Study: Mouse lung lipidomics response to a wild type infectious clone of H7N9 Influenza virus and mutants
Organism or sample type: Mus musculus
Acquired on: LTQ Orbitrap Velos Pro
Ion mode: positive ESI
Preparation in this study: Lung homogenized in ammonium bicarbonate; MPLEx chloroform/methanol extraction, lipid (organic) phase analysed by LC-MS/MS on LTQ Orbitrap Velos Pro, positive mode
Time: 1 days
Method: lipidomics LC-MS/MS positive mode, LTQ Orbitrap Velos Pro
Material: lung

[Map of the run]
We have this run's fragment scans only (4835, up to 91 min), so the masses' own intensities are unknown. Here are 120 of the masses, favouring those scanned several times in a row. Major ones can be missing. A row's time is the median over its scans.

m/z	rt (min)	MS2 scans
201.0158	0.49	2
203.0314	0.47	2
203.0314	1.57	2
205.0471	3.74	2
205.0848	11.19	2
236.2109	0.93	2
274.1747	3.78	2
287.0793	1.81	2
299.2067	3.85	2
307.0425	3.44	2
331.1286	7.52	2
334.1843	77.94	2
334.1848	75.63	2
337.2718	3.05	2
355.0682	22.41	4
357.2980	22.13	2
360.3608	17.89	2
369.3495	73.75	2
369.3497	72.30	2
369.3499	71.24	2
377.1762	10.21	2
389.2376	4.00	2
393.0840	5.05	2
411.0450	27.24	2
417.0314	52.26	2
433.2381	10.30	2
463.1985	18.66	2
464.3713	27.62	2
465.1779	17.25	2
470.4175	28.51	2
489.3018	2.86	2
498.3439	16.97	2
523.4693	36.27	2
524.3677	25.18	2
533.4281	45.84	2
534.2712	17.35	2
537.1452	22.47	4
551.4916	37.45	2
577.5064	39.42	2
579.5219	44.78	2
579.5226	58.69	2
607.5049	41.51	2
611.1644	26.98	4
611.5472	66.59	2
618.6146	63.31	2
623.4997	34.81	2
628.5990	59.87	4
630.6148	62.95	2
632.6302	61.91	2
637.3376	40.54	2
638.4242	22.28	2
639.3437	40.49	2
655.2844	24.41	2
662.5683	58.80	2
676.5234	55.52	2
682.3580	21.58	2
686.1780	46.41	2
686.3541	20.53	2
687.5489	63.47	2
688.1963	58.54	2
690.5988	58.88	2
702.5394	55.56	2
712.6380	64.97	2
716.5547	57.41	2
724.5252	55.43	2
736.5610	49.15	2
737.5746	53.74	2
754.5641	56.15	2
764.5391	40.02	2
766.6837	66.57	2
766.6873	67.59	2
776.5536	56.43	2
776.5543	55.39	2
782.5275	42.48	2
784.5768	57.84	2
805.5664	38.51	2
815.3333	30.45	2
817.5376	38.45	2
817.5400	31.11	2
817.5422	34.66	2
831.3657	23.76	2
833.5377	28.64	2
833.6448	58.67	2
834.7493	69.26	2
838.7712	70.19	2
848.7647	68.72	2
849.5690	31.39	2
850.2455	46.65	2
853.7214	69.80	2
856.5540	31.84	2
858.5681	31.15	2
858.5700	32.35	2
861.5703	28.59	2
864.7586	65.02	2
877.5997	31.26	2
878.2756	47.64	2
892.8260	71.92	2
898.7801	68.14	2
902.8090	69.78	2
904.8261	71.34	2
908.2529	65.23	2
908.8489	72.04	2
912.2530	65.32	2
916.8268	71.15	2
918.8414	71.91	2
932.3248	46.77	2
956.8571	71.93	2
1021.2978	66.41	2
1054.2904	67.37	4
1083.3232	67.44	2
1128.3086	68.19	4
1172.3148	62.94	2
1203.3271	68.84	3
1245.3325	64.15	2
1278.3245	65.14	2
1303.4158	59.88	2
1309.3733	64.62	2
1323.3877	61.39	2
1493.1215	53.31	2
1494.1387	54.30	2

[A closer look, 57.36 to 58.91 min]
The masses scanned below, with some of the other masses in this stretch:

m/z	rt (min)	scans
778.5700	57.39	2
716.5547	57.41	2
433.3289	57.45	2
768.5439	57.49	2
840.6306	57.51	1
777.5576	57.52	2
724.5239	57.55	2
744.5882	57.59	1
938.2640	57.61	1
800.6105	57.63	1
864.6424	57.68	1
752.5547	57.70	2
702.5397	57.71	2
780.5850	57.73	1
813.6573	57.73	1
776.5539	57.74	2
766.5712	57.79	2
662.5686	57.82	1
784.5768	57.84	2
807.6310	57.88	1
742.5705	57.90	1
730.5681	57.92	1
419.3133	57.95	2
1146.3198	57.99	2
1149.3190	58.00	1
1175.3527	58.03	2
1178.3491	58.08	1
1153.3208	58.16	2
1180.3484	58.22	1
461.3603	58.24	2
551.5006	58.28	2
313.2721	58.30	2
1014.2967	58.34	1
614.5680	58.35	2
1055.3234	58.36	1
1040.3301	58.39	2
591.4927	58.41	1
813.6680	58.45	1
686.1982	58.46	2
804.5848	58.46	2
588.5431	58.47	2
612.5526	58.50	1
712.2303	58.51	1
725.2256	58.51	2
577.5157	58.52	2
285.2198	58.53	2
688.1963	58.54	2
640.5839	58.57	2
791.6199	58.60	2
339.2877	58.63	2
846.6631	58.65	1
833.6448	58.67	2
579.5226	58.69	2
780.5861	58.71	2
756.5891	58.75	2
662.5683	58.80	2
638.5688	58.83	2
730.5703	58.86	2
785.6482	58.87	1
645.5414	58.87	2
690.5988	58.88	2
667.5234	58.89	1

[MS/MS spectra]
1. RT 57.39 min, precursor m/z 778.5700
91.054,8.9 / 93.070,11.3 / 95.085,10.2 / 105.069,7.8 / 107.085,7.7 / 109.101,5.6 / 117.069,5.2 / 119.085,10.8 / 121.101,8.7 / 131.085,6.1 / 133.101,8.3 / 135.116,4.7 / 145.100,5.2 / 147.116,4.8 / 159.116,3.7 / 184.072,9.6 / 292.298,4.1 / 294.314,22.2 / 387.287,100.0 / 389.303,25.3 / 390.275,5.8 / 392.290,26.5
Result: The ion is C45H81NO7P+. Likely class: Glycerophospholipids.
Peak assignments:
392.290 C20H43NO4P+
390.275 C20H41NO4P+
389.303 C25H41O3+
387.287 C25H39O3+
294.314 C20H40N+
292.298 C20H38N+
184.072 C5H15NO4P+
147.116 C11H15+
145.100 C11H13+
135.116 C10H15+
133.101 C10H13+
131.085 C10H11+
121.101 C9H13+
119.085 C9H11+
117.069 C9H9+
109.101 C8H13+
107.085 C8H11+
105.069 C8H9+
95.085 C7H11+
93.070 C7H9+
91.054 C7H7+

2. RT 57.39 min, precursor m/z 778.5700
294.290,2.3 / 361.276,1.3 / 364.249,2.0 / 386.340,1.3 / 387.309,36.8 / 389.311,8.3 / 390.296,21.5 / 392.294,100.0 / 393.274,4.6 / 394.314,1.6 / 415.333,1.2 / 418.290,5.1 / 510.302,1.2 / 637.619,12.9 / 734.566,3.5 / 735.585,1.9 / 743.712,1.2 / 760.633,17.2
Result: Tentative composition C45H81NO7P+.
Peak assignments:
393.274 C20H42O5P+
392.294 C27H38NO+

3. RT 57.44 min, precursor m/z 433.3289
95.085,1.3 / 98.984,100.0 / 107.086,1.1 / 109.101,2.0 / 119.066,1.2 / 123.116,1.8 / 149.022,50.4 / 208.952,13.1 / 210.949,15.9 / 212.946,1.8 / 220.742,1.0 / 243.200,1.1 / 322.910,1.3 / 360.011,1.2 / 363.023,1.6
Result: Tentative composition C27H45O4+. Much of the strong signal is not assigned to this ion.

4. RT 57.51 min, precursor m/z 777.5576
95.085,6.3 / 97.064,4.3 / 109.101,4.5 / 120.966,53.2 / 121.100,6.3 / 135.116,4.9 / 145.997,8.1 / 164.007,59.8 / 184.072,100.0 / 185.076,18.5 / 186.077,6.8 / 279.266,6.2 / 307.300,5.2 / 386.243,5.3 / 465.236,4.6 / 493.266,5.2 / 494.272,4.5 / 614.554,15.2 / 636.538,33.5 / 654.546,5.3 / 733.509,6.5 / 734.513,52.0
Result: Tentative composition C45H79NO7P+. The selected precursor is its M+1 isotope peak.

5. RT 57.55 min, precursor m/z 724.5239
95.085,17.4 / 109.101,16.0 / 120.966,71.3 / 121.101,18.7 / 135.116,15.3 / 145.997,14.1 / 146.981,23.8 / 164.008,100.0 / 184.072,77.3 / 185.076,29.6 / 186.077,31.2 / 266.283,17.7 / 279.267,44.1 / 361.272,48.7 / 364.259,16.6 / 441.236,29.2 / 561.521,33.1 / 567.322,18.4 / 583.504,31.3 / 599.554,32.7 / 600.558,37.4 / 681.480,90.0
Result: The ion is C39H76NNaO7P+. Likely class: Glycerophospholipids.
Peak assignments:
681.480 C37H71NaO7P+ (C2H5N lost)
583.504 C37H68NaO3+
441.236 C21H39NaO6P+
361.272 C23H37O3+
279.267 C19H35O+
266.283 C18H36N+
164.008 C2H8NNaO4P+
146.981 C2H5NaO4P+
145.997 C2H6NNaO3P+
135.116 C10H15+
121.101 C9H13+
109.101 C8H13+
95.085 C7H11+

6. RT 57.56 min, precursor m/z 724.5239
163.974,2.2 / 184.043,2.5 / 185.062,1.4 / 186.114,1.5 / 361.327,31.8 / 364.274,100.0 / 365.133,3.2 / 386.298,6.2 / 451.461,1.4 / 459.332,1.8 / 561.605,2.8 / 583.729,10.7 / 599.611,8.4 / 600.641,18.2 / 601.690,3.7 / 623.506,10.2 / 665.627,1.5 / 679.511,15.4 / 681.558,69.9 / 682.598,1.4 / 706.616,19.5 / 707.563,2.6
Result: The ion is C39H76NNaO7P+. A better scan would help confirm this.

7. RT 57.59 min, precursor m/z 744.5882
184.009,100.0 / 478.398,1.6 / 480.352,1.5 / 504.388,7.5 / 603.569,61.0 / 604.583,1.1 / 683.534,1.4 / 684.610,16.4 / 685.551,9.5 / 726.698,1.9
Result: Tentative composition C42H83NO7P+. A better scan would help confirm this.

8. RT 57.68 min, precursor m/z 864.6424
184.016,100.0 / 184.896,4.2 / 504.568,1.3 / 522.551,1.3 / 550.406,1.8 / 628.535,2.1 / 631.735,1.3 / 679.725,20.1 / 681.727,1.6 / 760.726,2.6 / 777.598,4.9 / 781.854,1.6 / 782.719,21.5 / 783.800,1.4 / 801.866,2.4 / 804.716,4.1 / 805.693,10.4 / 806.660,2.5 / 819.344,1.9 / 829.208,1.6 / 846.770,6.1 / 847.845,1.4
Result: A weak lead: PC 42:5, C50H90NO8P, [M+H]+.
Peak assignments:
184.016 C7H7NO3P+

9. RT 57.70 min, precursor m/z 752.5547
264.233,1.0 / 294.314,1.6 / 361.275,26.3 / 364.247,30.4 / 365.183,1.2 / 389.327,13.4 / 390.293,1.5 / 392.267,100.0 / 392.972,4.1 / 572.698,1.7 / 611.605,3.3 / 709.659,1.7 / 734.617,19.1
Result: Tentative composition C43H79NO7P+. Likely class: Glycerophospholipids.
Peak assignments:
389.327 C25H43NO2+•
364.247 C21H34NO4+
361.275 C26H35N+•

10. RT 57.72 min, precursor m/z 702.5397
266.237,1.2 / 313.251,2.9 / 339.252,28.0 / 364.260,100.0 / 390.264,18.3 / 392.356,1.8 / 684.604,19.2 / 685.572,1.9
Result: Tentative composition C39H77NO7P+. Likely class: Glycerophospholipids.
Peak assignments:
364.260 C18H39NO4P+
339.252 C20H35O4+

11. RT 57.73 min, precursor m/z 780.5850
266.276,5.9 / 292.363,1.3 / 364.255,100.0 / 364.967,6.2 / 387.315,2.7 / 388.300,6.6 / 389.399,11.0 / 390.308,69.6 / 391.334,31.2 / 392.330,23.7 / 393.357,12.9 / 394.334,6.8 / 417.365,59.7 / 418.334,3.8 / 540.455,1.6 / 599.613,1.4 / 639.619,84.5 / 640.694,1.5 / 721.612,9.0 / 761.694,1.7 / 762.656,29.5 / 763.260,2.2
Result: The ion is C45H83NO7P+. A better scan would help confirm this.

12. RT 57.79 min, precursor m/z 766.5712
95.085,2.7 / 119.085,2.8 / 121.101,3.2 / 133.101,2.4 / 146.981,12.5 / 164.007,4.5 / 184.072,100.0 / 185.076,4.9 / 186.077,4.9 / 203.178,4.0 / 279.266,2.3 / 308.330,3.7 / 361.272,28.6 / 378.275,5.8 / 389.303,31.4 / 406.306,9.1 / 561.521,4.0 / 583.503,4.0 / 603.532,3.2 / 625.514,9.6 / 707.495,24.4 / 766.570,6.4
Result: The ion is C44H81NO7P+. Likely class: Glycerophospholipids.
Peak assignments:
766.570 precursor
707.495 C41H72O7P+ (C3H9N lost)
561.521 C37H69O3+
406.306 C21H45NO4P+
389.303 C25H41O3+
378.275 C19H41NO4P+
361.272 C23H37O3+
184.072 C5H15NO4P+

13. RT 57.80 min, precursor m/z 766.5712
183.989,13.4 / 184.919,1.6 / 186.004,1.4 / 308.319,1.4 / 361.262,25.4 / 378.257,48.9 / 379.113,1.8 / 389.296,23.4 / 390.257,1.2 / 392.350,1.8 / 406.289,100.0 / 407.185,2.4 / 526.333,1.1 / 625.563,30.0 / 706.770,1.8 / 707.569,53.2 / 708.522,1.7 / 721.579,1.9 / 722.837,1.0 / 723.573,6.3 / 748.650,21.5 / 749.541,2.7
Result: The ion is C44H81NO7P+. A better scan would help confirm this.

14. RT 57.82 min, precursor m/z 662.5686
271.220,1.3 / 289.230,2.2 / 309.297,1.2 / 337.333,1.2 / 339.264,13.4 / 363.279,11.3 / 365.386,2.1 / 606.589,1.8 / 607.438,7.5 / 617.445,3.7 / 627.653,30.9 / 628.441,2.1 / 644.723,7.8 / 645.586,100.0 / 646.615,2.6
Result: The ion is C41H76NO5+. A better scan would help confirm this. Much of the strong signal is not assigned to this ion.

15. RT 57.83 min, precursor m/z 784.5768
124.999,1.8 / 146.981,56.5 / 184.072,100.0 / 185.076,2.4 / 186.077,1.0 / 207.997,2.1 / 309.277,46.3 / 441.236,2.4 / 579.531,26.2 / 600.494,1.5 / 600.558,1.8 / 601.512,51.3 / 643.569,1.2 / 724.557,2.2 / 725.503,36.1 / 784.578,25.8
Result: Tentative composition C42H84NNaO8P+. Likely class: Glycerophospholipids.
Peak assignments:
784.578 precursor
601.512 C37H70NaO4+
309.277 C20H37O2+
146.981 C2H5NaO4P+

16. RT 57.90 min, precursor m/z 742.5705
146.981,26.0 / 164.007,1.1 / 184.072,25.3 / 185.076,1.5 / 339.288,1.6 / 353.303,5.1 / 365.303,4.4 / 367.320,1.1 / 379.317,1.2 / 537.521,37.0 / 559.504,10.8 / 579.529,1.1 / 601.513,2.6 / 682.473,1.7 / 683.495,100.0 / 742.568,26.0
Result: Tentative composition C40H82NNaO7P+. Likely class: Glycerophospholipids.
Peak assignments:
742.568 precursor
683.495 C37H73NaO7P+ (C3H9N lost)
537.521 C35H69O3+
365.303 C23H41O3+
353.303 C22H41O3+
146.981 C2H5NaO4P+

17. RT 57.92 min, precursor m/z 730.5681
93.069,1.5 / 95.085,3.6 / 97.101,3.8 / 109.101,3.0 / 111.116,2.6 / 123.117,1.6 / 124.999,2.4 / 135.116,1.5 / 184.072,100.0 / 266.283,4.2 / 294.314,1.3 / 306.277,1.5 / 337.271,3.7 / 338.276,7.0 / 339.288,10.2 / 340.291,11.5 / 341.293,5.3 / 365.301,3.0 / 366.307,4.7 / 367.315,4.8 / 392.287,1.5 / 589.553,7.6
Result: The ion is C41H81NO7P+. Likely class: Glycerophospholipids.
Peak assignments:
589.553 C39H73O3+
339.288 C21H39O3+
266.283 C18H36N+
184.072 C5H15NO4P+

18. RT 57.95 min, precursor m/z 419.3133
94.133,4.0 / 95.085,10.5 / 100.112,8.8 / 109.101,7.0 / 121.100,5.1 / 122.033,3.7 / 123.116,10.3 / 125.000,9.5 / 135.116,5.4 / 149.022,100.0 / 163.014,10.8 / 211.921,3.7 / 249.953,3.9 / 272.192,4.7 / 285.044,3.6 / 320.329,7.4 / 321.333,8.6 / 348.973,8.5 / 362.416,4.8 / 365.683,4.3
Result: Tentative composition C26H43O4+. This spectrum alone may not be enough to confirm it.
Peak assignments:
149.022 C8H5O3+
135.116 C10H15+
123.116 C9H15+
121.100 C9H13+
109.101 C8H13+
95.085 C7H11+

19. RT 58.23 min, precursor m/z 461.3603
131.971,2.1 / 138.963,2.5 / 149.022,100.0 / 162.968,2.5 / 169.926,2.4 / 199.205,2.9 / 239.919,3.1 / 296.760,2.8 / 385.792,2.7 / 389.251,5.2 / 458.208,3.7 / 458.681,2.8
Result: Tentative composition C29H49O4+.
Possible structures for C29H48O4 [M+H]+ (probability):
1-O-decyl 2-O-undecyl benzene-1,2-dicarboxylate, CCCCCCCCCCCOC(=O)c1ccccc1C(=O)OCCCCCCCCCC, p=18%
1-O-decyl 2-O-(9-methyldecyl) benzene-1,2-dicarboxylate, CCCCCCCCCCOC(=O)c1ccccc1C(=O)OCCCCCCCCC(C)C, p=9%
2-O-(8-methylnonyl) 1-O-undecyl benzene-1,2-dicarboxylate, CCCCCCCCCCCOC(=O)c1ccccc1C(=O)OCCCCCCCC(C)C, p=5%
CCCCCCCCCCCCCCOC(=O)c1ccccc1C(=O)OC(C)CCC(C)C, p=3%
none of these, p=65%
Peak assignments:
149.022 C8H5O3+

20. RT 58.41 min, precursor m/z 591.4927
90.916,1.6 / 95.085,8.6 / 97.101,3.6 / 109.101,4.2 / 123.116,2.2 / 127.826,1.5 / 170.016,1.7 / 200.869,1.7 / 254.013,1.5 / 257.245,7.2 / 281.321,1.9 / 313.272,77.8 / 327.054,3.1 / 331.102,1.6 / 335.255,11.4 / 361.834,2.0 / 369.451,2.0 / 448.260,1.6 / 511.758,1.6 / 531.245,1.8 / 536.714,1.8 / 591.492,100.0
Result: Tentative composition C35H68NaO5+.
Peak assignments:
591.492 precursor
335.255 C19H36NaO3+
313.272 C19H37O3+
257.245 C16H33O2+
109.101 C8H13+
97.101 C7H13+
95.085 C7H11+

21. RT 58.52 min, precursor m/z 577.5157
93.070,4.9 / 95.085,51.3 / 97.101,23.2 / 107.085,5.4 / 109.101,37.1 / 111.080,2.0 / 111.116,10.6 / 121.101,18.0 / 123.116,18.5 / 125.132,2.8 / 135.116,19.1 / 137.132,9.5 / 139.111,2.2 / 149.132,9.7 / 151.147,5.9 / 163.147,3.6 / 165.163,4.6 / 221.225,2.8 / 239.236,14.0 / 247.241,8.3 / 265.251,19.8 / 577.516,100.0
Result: The ion is C37H69O4+. Likely class: Glycerolipids.
Peak assignments:
577.516 precursor
265.251 C18H33O+
247.241 C18H31+
239.236 C16H31O+
221.225 C16H29+
165.163 C12H21+
163.147 C12H19+
151.147 C11H19+
149.132 C11H17+
139.111 C9H15O+
137.132 C10H17+
135.116 C10H15+
125.132 C9H17+
123.116 C9H15+
121.101 C9H13+
111.116 C8H15+
109.101 C8H13+
107.085 C8H11+
97.101 C7H13+
95.085 C7H11+
93.070 C7H9+

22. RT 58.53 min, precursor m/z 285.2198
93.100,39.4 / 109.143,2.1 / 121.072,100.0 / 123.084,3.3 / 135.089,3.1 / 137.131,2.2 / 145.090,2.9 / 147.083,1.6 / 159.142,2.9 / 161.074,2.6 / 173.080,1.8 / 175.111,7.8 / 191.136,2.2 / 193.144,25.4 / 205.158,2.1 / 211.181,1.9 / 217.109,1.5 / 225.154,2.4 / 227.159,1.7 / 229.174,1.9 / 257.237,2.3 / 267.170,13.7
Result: The ion is C20H29O+. A better scan would help confirm this. Much of the strong signal is not assigned to this ion.

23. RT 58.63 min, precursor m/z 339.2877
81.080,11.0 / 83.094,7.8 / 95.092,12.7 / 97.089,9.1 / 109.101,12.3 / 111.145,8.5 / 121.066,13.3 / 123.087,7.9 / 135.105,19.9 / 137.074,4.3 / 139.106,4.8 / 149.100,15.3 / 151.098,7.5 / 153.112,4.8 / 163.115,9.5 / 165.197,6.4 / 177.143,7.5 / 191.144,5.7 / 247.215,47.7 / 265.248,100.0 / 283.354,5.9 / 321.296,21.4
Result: The ion is C21H39O3+. A better scan would help confirm this. Much of the strong signal is not assigned to this ion.

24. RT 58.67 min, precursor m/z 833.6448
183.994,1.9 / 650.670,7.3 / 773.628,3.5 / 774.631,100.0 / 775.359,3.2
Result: C47H91N2NaO6P+; most likely C47H91N2O6P as [M+Na]+. No structure assigned. Likely class: Sphingolipids. A better scan would help confirm this.

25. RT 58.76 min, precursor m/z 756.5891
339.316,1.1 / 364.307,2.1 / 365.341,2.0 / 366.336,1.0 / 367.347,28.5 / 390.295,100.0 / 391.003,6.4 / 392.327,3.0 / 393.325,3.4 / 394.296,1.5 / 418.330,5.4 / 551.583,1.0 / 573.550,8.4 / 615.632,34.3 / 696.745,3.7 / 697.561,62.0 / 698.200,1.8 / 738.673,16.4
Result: The ion is C43H83NO7P+. A better scan would help confirm this.

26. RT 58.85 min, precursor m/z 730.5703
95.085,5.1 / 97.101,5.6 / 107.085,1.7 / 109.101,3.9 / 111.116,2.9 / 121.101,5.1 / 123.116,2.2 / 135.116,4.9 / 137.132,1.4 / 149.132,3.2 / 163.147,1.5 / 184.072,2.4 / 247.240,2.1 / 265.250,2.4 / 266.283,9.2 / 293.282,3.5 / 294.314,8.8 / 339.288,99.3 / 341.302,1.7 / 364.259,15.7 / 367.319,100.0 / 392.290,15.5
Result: The ion is C41H81NO7P+. Likely class: Glycerophospholipids.
Peak assignments:
392.290 C20H43NO4P+
367.319 C23H43O3+
364.259 C18H39NO4P+
339.288 C21H39O3+
294.314 C20H40N+
266.283 C18H36N+
135.116 C10H15+
121.101 C9H13+
97.101 C7H13+
95.085 C7H11+

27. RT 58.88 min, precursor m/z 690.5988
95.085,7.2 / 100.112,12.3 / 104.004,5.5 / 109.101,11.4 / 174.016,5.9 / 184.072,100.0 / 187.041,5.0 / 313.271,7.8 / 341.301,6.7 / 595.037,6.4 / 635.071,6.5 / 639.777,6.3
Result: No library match. No formula scored well. Low-mass fragments fit 109.101 C8H13+, 100.112 C6H14N+, 95.085 C7H11+.

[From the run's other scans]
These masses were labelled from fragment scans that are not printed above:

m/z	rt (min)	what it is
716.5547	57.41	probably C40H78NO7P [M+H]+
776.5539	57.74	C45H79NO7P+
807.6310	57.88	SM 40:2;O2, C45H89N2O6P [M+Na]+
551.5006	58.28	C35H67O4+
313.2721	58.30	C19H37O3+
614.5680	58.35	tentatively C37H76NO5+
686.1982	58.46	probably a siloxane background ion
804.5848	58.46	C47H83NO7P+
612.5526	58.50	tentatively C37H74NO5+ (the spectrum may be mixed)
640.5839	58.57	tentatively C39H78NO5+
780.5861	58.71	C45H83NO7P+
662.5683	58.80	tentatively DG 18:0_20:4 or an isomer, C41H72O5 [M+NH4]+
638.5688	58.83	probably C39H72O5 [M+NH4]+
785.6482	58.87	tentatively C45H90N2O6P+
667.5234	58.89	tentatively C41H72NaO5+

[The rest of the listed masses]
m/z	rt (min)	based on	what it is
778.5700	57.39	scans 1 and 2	C45H81NO7P+
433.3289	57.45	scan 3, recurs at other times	tentatively C27H45O4+ (the spectrum may be mixed) (perhaps background, or a peak's tail)
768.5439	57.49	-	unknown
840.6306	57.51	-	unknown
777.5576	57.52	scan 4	perhaps an isotope peak of C45H79NO7P+
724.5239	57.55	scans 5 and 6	C39H76NNaO7P+
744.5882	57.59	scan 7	tentatively C42H83NO7P+
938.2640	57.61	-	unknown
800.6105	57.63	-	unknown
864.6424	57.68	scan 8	tentatively PC 42:5, C50H90NO8P [M+H]+
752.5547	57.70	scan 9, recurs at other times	tentatively C43H79NO7P+ (perhaps background, or a peak's tail)
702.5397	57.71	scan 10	tentatively C39H77NO7P+
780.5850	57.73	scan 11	probably C45H83NO7P+
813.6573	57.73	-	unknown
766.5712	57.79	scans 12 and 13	C44H81NO7P+
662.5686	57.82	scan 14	probably C41H76NO5+ (the spectrum may be mixed)
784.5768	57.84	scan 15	tentatively C42H84NNaO8P+
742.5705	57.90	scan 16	tentatively C40H82NNaO7P+
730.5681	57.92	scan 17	C41H81NO7P+
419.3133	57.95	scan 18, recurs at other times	tentatively C26H43O4+ (perhaps background, or a peak's tail)
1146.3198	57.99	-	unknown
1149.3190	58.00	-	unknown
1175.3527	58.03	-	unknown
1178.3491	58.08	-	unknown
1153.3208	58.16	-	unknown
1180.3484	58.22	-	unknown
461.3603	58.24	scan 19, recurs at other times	tentatively C29H49O4+ (perhaps background, or a peak's tail)
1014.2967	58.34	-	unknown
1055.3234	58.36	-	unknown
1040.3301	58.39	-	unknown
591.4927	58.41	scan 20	tentatively C35H68NaO5+
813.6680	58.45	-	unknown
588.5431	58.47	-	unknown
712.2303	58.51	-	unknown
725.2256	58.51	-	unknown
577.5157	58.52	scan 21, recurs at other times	C37H69O4+ (perhaps background, or a peak's tail)
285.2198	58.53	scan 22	probably C20H29O+ (the spectrum may be mixed)
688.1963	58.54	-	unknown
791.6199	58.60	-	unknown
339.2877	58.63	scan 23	probably C21H39O3+ (the spectrum may be mixed)
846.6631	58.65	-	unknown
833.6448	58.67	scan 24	probably C47H91N2O6P [M+Na]+
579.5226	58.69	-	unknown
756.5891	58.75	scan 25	probably C43H83NO7P+
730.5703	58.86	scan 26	C41H81NO7P+
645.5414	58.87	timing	probably [M+H]+ of the molecule that gives 662.5683 (tentatively DG 18:0_20:4 or an isomer)
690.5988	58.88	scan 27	unknown

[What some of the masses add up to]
- At 58.80 min, 2 masses probably come from one molecule, tentatively DG 18:0_20:4 or an isomer (C41H72O5): 662.5683 [M+NH4]+ and 645.5414 [M+H]+.